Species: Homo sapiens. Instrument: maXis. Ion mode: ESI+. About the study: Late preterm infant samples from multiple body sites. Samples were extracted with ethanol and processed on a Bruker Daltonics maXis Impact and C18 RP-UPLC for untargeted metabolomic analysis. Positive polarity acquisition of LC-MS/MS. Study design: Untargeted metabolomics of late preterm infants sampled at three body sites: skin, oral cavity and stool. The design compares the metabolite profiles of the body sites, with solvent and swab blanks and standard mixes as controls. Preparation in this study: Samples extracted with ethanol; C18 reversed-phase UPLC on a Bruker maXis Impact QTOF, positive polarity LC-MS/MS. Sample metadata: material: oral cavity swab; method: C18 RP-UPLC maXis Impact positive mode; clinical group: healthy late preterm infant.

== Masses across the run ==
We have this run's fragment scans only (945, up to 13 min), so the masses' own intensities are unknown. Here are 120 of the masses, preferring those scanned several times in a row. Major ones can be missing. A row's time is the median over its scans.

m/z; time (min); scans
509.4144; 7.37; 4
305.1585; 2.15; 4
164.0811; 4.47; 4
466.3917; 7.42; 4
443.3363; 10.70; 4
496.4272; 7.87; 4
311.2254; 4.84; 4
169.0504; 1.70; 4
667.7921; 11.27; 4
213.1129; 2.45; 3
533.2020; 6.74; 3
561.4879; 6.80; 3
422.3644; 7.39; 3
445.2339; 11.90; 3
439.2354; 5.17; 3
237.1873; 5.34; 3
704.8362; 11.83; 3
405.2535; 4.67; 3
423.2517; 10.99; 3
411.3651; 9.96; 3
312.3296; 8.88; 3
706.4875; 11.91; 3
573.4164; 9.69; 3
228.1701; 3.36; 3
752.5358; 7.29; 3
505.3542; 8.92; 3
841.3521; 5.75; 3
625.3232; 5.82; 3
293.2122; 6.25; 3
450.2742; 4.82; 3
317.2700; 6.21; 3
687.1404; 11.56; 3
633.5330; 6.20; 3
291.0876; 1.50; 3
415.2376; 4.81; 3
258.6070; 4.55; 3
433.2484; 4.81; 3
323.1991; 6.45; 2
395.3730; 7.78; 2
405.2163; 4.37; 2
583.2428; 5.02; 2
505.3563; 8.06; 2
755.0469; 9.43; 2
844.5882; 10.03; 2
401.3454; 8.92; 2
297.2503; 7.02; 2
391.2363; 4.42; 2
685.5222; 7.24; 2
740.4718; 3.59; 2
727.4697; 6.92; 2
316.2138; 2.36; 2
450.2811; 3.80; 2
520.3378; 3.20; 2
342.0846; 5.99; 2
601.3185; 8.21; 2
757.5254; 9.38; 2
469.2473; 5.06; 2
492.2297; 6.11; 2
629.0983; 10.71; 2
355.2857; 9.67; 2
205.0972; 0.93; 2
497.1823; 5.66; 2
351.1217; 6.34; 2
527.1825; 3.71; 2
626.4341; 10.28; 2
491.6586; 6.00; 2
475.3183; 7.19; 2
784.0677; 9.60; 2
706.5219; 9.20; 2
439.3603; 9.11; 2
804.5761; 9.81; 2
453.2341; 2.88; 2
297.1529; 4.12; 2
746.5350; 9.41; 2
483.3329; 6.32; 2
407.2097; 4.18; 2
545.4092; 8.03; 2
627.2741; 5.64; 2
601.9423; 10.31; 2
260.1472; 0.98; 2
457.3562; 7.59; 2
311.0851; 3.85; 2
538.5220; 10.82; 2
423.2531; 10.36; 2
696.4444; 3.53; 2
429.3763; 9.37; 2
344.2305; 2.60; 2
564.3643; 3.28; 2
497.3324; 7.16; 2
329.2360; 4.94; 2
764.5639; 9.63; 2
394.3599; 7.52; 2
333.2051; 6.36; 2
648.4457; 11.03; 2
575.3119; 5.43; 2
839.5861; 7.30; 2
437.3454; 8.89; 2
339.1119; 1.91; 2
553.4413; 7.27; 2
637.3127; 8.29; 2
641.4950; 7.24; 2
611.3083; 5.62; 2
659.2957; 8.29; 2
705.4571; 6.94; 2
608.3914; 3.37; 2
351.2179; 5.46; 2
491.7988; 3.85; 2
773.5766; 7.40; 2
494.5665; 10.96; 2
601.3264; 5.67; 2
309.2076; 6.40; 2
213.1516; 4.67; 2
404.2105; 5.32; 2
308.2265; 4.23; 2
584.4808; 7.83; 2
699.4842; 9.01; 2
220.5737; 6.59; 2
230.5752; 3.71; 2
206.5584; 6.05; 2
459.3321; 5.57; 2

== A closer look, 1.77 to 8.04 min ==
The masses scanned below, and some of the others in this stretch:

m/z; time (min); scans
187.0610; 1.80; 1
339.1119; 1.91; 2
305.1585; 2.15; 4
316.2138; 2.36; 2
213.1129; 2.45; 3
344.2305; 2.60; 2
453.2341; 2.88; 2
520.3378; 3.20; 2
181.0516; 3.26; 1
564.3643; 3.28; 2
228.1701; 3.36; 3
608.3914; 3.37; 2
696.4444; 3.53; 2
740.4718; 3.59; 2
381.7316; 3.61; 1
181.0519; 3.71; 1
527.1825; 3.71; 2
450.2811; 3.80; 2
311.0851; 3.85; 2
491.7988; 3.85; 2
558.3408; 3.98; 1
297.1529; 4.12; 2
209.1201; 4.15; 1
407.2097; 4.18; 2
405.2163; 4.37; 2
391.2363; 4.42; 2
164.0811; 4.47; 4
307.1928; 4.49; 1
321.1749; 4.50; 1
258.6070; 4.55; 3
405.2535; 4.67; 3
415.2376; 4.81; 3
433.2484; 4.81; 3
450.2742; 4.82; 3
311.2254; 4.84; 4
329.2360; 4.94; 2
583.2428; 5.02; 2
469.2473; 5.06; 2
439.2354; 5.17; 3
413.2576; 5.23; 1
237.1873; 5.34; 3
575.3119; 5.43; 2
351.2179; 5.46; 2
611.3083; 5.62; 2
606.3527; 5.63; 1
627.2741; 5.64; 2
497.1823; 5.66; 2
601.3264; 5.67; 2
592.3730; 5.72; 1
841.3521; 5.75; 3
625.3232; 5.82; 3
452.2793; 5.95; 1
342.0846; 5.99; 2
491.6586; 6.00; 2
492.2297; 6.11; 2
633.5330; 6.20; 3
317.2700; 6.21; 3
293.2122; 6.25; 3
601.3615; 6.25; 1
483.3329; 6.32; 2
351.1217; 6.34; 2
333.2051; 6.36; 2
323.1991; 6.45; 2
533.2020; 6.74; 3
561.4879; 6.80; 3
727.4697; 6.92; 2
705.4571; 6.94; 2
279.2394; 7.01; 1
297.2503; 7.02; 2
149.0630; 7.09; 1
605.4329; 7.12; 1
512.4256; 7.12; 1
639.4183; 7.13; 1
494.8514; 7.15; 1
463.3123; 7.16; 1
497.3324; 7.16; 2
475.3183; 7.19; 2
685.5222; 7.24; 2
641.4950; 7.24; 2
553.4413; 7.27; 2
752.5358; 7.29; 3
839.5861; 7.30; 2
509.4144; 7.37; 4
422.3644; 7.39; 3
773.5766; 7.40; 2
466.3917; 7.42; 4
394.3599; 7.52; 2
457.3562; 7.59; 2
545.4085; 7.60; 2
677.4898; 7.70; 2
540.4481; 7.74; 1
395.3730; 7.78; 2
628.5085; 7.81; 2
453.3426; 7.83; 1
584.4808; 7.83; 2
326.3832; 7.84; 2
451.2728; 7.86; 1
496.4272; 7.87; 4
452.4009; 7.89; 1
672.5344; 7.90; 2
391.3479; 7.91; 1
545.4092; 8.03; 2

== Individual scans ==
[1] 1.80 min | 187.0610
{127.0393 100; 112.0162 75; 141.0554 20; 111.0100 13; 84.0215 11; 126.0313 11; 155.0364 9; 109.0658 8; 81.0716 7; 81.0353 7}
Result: Ion C8H11O5+, likely [M+H]+ of C8H10O5; structure open.
Ranked candidates for C8H10O5 [M+H]+: COC1=CC(=O)C(OC)(OC)C1=O (in silico): 0.07 | methyl 3,4-dimethoxyfuran-2-carboxylate, COC(=O)c1occ(OC)c1OC: 0.06 | Kjellmanianone, COC(=O)C1(O)CC(OC)=CC1=O: 0.05 | COC1=CC(=O)C(O)C(OC)C1=O (in silico): 0.03 | none of these: 0.79
Fragment ions: 81.0353 = C5H5O+ loss of C3H6O4 | 81.0716 = C6H9+ loss of C2H2O5 | 109.0658 = C7H9O+ loss of CH2O4 | 111.0100 = C5H3O3+ loss of C3H8O2 | 127.0393 = C6H7O3+ loss of C2H4O2 | 141.0554 = C7H9O3+ loss of CH2O2 | 155.0364 = C7H7O4+ loss of CH4O

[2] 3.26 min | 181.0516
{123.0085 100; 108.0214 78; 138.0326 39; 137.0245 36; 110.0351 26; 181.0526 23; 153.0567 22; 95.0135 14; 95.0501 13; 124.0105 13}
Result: The ion is C9H9O4+. May be an in-source fragment.
Fragment ions: 95.0135 = C5H3O2+ loss of C4H6O2 | 95.0501 = C6H7O+ loss of C3H2O3 | 137.0245 = C7H5O3+ loss of C2H4O | 153.0567 = C8H9O3+ loss of CO | 181.0526 = precursor

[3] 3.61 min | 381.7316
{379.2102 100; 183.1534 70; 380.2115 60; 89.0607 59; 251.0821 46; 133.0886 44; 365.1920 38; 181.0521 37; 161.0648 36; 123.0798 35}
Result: Small ions: 89.0607 C4H9O2+. Possible markers: 89.0607 (polyethylene glycol unit).

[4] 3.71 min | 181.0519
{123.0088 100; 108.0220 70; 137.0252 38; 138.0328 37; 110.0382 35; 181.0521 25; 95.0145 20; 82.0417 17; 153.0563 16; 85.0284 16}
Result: The ion is C9H9O4+.
Fragment ions: 85.0284 = C4H5O2+ loss of C5H4O2 | 95.0145 = C5H3O2+ loss of C4H6O2 | 137.0252 = C7H5O3+ loss of C2H4O | 153.0563 = C8H9O3+ loss of CO | 181.0521 = precursor

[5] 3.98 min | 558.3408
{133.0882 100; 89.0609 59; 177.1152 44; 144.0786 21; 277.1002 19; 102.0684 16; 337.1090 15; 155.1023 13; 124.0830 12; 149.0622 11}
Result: Small ions: 89.0609 C4H9O2+. Possible markers: 89.0609 (polyethylene glycol unit).

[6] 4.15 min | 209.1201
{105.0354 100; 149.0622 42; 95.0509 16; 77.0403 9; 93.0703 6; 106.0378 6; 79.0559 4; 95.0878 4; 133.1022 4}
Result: Ion C12H17O3+, likely [M+H]+ of C12H16O3; structure open. Likely class: Benzene and substituted derivatives.
Ranked candidates for C12H16O3 [M+H]+: 2-propoxyethyl benzoate, CCCOCCOC(=O)c1ccccc1: 0.33 | 2-propan-2-yloxyethyl benzoate, CC(C)OCCOC(=O)c1ccccc1: 0.09 | none of these: 0.58
Fragment ions: 77.0403 = C6H5+ loss of C6H12O3 | 79.0559 = C6H7+ loss of C6H10O3 | 93.0703 = C7H9+ loss of C5H8O3 | 95.0509 = C6H7O+ loss of C6H10O2 | 95.0878 = C7H11+ loss of C5H6O3 | 105.0354 = C7H5O+ loss of C5H12O2 | 133.1022 = C10H13+ loss of C2H4O3 | 149.0622 = C9H9O2+ loss of C3H8O

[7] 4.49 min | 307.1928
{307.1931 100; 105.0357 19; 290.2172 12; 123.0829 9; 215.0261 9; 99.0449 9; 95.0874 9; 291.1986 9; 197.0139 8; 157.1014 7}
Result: Best ion formula, uncertain: C18H27O4+.
Fragment ions: 95.0874 = C7H11+ | 99.0449 = C5H7O2+ | 105.0357 = C7H5O+ | 123.0829 = C8H11O+ loss of C10H16O3 | 157.1014 = C12H13+ loss of C6H14O4 | 307.1931 = precursor

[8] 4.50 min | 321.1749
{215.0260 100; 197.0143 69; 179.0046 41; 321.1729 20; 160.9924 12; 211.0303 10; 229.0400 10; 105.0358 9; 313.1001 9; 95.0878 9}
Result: Small ions: 95.0878 C7H11+.

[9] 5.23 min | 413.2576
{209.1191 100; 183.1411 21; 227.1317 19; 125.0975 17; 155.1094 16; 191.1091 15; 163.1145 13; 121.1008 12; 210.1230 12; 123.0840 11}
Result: Not annotated.

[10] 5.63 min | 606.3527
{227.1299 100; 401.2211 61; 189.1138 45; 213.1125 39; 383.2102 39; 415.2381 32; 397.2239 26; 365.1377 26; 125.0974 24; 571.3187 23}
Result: The ion is C29H52NO12+.
Fragment ions: 125.0974 = C8H13O+ | 189.1138 = C9H17O4+ | 213.1125 = C11H17O4+ | 227.1299 = C12H19O4+ | 383.2102 = C20H31O7+ | 397.2239 = C21H33O7+ | 401.2211 = C20H33O8+ | 415.2381 = C21H35O8+ loss of C8H17NO4 | 571.3187 = C29H47O11+ loss of H2O + NH3

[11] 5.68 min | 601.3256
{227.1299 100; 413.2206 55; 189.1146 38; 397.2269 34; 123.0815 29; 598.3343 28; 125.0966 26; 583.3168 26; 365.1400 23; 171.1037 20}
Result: Ion C30H49O12+, likely [M+H]+ of C30H48O12; structure open.
Fragment ions: 123.0815 = C8H11O+ | 125.0966 = C8H13O+ | 171.1037 = C9H15O3+ | 189.1146 = C9H17O4+ | 227.1299 = C12H19O4+ | 397.2269 = C21H33O7+ | 413.2206 = C21H33O8+ loss of C9H16O4 | 583.3168 = C30H47O11+ loss of H2O

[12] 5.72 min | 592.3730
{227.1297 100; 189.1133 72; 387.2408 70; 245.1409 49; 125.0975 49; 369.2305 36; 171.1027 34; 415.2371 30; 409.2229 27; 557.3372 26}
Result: Ion C29H54NO11+, likely [M+NH4]+ of C29H50O11; structure open.
Fragment ions: 125.0975 = C8H13O+ | 171.1027 = C9H15O3+ | 189.1133 = C9H17O4+ | 227.1297 = C12H19O4+ | 245.1409 = C12H21O5+ | 369.2305 = C20H33O6+ | 387.2408 = C20H35O7+ | 415.2371 = C21H35O8+ loss of C8H19NO3 | 557.3372 = C29H49O10+ loss of H2O + NH3

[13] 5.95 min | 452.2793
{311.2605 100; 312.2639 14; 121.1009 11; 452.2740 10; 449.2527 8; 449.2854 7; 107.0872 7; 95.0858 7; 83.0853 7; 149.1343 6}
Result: Fragments are those of a lysophosphatidylethanolamine. Mass fits LPE 16:1, C21H42NO7P, as [M+H]+.
Fragment ions: 83.0853 = C6H11+ | 95.0858 = C7H11+ | 107.0872 = C8H11+ | 121.1009 = C9H13+ | 149.1343 = C11H17+ | 311.2605 = C19H35O3+ loss of C2H8NO4P

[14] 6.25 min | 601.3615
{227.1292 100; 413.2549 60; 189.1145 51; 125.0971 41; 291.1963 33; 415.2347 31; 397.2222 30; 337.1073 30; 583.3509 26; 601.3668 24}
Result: Neutral losses: H2O to 583.3509. Ranked ion formulas (unconfirmed): C30H50N4NaO7+ 0.08.

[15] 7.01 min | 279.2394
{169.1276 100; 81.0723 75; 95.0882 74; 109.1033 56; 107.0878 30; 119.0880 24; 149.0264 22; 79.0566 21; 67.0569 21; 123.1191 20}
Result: Unassigned.

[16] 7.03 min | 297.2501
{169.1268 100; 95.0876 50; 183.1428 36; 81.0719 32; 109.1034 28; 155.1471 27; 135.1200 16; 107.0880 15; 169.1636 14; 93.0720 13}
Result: Small ions: 95.0876 C7H11+, 93.0720 C7H9+, 81.0719 C6H9+.

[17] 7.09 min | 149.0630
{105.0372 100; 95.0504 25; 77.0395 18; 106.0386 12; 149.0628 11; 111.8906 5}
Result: Ranked ion formulas (unconfirmed): C6H13O2S+ 0.27.

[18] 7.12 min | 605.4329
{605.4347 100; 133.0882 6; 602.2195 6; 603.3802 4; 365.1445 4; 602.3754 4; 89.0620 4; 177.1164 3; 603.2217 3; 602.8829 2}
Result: Small ions: 89.0620 C4H9O2+. Possible markers: 89.0620 (polyethylene glycol unit).

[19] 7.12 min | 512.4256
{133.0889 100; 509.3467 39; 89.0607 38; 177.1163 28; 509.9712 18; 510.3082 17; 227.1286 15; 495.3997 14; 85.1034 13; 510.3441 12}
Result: Best ion formula, uncertain: C26H58NO8+. A better scan would help confirm this.
Fragment ions: 85.1034 = C6H13+ | 89.0607 = C4H9O2+ | 227.1286 = C12H19O4+

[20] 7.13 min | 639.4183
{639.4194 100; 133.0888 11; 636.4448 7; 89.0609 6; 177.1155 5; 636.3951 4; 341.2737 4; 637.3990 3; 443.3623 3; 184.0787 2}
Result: Small ions: 89.0609 C4H9O2+. Possible markers: 89.0609 (polyethylene glycol unit).

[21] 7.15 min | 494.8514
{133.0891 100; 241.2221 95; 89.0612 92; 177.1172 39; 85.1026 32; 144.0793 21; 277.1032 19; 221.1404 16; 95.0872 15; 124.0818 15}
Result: Small ions: 95.0872 C7H11+, 89.0612 C4H9O2+, 85.1026 C6H13+. Possible markers: 89.0612 (polyethylene glycol unit).

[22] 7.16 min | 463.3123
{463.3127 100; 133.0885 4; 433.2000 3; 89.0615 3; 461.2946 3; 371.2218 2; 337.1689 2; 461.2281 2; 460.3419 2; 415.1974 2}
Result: Best ion formula, uncertain: C24H44N2NaO5+. This ion alone may not settle the call.

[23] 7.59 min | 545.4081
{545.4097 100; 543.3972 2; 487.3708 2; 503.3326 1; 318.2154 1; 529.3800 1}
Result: Best ion formula, uncertain: C28H58NaO8+. This ion alone may not settle the call.

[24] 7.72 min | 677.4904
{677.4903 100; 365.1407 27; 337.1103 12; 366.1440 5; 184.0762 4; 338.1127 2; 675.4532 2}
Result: Best ion formula, uncertain: C34H70NaO11+. This ion alone may not settle the call.

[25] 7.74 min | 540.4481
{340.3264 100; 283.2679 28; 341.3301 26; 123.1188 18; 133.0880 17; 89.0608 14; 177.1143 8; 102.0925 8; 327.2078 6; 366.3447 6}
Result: Best ion formula, uncertain: C28H62NO8+. A better scan would help confirm this.

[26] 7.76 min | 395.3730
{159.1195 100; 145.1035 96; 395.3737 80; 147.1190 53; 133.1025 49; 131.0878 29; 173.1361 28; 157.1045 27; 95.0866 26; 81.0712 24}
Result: Ion C29H47+, likely [M+H-2H2O]+ of C29H50O2; structure open.
Fragment ions: 81.0712 = C6H9+ | 95.0866 = C7H11+ | 131.0878 = C10H11+ | 133.1025 = C10H13+ | 145.1035 = C11H13+ | 147.1190 = C11H15+ | 159.1195 = C12H15+ | 395.3737 = precursor

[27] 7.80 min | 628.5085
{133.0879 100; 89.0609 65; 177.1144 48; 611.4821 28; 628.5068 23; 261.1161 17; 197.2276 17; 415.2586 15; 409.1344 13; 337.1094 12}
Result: Ion C32H70NO10+, likely [M+NH4]+ of C32H66O10; structure open. Likely class: Organooxygen compounds. A better scan would help confirm this.
Ranked candidates for C32H66O10 [M+NH4]+: CCCCCCCCCCCCCCOCCOCCOCCOCCOCCOCCOCCOCCOCCO: 0.36 | none of these: 0.64
Fragment ions: 89.0609 = C4H9O2+ | 133.0879 = C6H13O3+ | 177.1144 = C8H17O4+ | 197.2276 = C14H29+ | 415.2586 = C18H39O10+ | 611.4821 = C32H67O10+ loss of NH3 | 628.5068 = precursor

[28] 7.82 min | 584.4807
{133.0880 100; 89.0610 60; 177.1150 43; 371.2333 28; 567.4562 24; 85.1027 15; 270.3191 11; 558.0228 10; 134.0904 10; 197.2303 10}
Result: Best ion formula, uncertain: C30H66NO9+. A better scan would help confirm this.
Fragment ions: 85.1027 = C6H13+ | 89.0610 = C4H9O2+ | 133.0880 = C6H13O3+ | 270.3191 = C18H40N+ | 371.2333 = C16H35O9+ | 567.4562 = C30H63O9+ loss of NH3

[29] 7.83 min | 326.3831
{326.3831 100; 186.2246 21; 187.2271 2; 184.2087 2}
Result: [M]+ of C22H48N; a weak lead is Didecyl-dimethylammonium, CCCCCCCCCC[N+](C)(C)CCCCCCCCCC or something close to it. A better scan would help confirm this.
Fragment ions: 184.2087 = C12H26N+ loss of C10H22 | 186.2246 = C12H28N+ loss of C10H20 | 326.3831 = precursor

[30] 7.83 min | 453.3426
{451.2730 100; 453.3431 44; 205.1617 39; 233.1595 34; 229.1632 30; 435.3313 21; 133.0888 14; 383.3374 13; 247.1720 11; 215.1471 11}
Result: Neutral losses: H2O to 435.3313.

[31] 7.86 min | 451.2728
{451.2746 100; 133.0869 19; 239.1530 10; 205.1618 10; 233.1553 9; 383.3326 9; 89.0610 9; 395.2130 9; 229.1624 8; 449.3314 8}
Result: Best ion formula, uncertain: C25H39O7+.
Ranked candidates for C25H38O7 [M+H]+: Laserpitin, CC=C(C)C(=O)OC1CC(C)(O)C(=O)C(OC(=O)C(C)=CC)C2(C)CCC(O)(C(C)C)C12: 0.39 | none of these: 0.61
Fragment ions: 205.1618 = C14H21O+ | 229.1624 = C16H21O+ | 233.1553 = C15H21O2+ | 395.2130 = C21H31O7+ loss of C4H8 | 451.2746 = precursor

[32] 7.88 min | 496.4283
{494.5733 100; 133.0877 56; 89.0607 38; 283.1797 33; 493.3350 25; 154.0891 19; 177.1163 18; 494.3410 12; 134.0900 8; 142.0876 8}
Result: Best ion formula, uncertain: C26H58NO7+. A better scan would help confirm this.

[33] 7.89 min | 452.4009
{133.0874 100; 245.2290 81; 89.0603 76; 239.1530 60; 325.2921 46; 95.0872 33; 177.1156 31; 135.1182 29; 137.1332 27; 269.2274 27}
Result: Best ion formula, uncertain: C24H54NO6+. A better scan would help confirm this.
Ranked candidates for C24H50O6 [M+NH4]+: CCCCCCCCCCCCCCOCCOCCOCCOCCOCCO: 0.40 | none of these: 0.60
Fragment ions: 95.0872 = C7H11+ | 135.1182 = C10H15+ | 137.1332 = C10H17+ | 245.2290 = C18H29+

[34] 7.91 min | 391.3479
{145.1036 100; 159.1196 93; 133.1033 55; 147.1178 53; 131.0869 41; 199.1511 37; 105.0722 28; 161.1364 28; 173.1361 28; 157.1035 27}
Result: Unassigned.

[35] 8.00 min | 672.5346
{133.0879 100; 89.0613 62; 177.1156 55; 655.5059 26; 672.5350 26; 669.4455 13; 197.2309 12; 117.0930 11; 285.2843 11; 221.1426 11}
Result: Best ion formula, uncertain: C34H74NO11+. A better scan would help confirm this.
Fragment ions: 89.0613 = C4H9O2+ | 117.0930 = C6H13O2+ | 133.0879 = C6H13O3+ | 655.5059 = C34H71O11+ loss of NH3 | 672.5350 = precursor

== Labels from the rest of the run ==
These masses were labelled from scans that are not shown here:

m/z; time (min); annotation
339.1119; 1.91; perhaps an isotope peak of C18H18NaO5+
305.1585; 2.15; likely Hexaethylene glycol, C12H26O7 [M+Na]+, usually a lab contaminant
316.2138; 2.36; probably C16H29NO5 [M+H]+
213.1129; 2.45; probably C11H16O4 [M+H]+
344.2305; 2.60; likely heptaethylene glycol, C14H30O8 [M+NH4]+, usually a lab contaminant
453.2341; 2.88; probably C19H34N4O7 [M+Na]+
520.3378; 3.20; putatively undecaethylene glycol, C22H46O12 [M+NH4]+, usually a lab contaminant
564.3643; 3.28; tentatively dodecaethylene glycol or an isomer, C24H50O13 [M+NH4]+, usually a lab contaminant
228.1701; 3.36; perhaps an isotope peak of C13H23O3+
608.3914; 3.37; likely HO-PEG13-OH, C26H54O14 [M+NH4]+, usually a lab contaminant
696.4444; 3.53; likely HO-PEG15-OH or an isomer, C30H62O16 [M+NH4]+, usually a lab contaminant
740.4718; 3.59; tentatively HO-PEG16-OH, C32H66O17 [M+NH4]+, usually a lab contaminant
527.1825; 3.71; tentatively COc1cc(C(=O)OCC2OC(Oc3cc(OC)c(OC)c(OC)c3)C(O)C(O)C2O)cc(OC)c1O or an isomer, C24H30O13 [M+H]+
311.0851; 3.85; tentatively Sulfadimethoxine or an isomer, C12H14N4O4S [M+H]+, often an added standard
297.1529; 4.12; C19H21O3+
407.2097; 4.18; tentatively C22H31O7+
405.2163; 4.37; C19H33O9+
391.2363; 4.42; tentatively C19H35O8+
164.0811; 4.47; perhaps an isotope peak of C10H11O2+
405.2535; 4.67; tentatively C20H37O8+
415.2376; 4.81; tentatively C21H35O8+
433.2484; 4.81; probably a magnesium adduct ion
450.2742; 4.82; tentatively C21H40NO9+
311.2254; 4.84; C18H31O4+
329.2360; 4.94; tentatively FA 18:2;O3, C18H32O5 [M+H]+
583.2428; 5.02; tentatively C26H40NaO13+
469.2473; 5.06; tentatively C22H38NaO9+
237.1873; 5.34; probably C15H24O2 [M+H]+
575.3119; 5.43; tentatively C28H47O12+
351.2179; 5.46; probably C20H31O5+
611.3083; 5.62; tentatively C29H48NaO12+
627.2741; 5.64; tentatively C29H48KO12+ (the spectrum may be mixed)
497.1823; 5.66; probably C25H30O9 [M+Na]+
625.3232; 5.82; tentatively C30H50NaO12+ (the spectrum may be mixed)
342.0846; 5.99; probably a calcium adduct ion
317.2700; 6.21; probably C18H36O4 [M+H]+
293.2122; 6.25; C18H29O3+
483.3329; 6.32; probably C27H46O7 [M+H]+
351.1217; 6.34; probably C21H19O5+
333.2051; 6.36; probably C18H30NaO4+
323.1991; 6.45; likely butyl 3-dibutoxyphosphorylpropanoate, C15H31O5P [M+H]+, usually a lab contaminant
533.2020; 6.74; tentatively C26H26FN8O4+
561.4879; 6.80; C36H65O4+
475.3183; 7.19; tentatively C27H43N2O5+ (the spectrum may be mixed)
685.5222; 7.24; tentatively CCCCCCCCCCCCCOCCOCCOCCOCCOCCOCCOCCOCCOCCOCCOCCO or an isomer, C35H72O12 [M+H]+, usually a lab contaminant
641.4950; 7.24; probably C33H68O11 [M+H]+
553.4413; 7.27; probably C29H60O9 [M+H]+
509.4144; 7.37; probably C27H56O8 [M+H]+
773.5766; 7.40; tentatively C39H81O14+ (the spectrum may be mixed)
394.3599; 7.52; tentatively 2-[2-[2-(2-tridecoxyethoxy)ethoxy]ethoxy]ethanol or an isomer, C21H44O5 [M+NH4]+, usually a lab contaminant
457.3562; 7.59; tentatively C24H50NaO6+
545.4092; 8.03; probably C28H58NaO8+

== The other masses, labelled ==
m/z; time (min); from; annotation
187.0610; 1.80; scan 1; probably C8H10O5 [M+H]+
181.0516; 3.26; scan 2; C9H9O4+
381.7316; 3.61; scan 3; no label
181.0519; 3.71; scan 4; C9H9O4+
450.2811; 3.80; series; likely a PEG-type polymer or detergent, one of a series with steps of C2H4O
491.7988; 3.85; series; likely a PEG-type polymer or detergent, one of a series with steps of C2H4O
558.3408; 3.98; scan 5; no label
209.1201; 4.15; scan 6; probably C12H16O3 [M+H]+
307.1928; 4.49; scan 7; tentatively C18H27O4+
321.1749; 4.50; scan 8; no label
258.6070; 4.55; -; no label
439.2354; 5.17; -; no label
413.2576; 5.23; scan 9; no label
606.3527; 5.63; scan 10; C29H52NO12+
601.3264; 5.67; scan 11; probably C30H48O12 [M+H]+
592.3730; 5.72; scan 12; probably C29H50O11 [M+NH4]+
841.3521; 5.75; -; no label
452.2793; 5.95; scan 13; LPE 16:1, C21H42NO7P [M+H]+
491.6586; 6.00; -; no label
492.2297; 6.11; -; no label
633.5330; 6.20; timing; probably [2M+H]+ of the molecule that gives 317.2700 (C18H36O4)
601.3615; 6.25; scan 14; no label
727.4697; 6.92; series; likely a PEG-type polymer or detergent, one of a series with steps of C2H4O
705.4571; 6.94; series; likely a PEG-type polymer or detergent, one of a series with steps of C2H4O
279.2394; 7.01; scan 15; no label
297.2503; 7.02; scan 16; no label
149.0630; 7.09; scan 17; no label
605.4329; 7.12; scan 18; no label
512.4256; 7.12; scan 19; tentatively C26H58NO8+
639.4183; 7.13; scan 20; no label
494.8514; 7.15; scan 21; no label
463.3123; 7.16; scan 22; tentatively C24H44N2NaO5+
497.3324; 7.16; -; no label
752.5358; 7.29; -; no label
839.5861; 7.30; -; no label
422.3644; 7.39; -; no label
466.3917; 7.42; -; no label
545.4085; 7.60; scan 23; tentatively C28H58NaO8+
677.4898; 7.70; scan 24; tentatively C34H70NaO11+
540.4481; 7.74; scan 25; tentatively C28H62NO8+
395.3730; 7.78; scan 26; probably C29H50O2 [M+H-2H2O]+
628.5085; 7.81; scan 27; probably C32H66O10 [M+NH4]+, in a PEG-type series, so probably a contaminant
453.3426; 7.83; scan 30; no label
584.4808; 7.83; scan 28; tentatively C30H66NO9+, in a PEG-type series, so probably a contaminant
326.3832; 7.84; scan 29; tentatively Didecyl-dimethylammonium or an isomer, C22H48N [M]+, usually a lab contaminant
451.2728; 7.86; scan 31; tentatively C25H39O7+
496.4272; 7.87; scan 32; tentatively C26H58NO7+, in a PEG-type series, so probably a contaminant
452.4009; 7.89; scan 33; tentatively C24H54NO6+, in a PEG-type series, so probably a contaminant
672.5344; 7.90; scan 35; tentatively C34H74NO11+, in a PEG-type series, so probably a contaminant
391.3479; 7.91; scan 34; no label

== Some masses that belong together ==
- At 6.21 min, 2 masses probably come from one molecule, C18H36O4: 317.2700 [M+H]+ and 633.5330 [2M+H]+.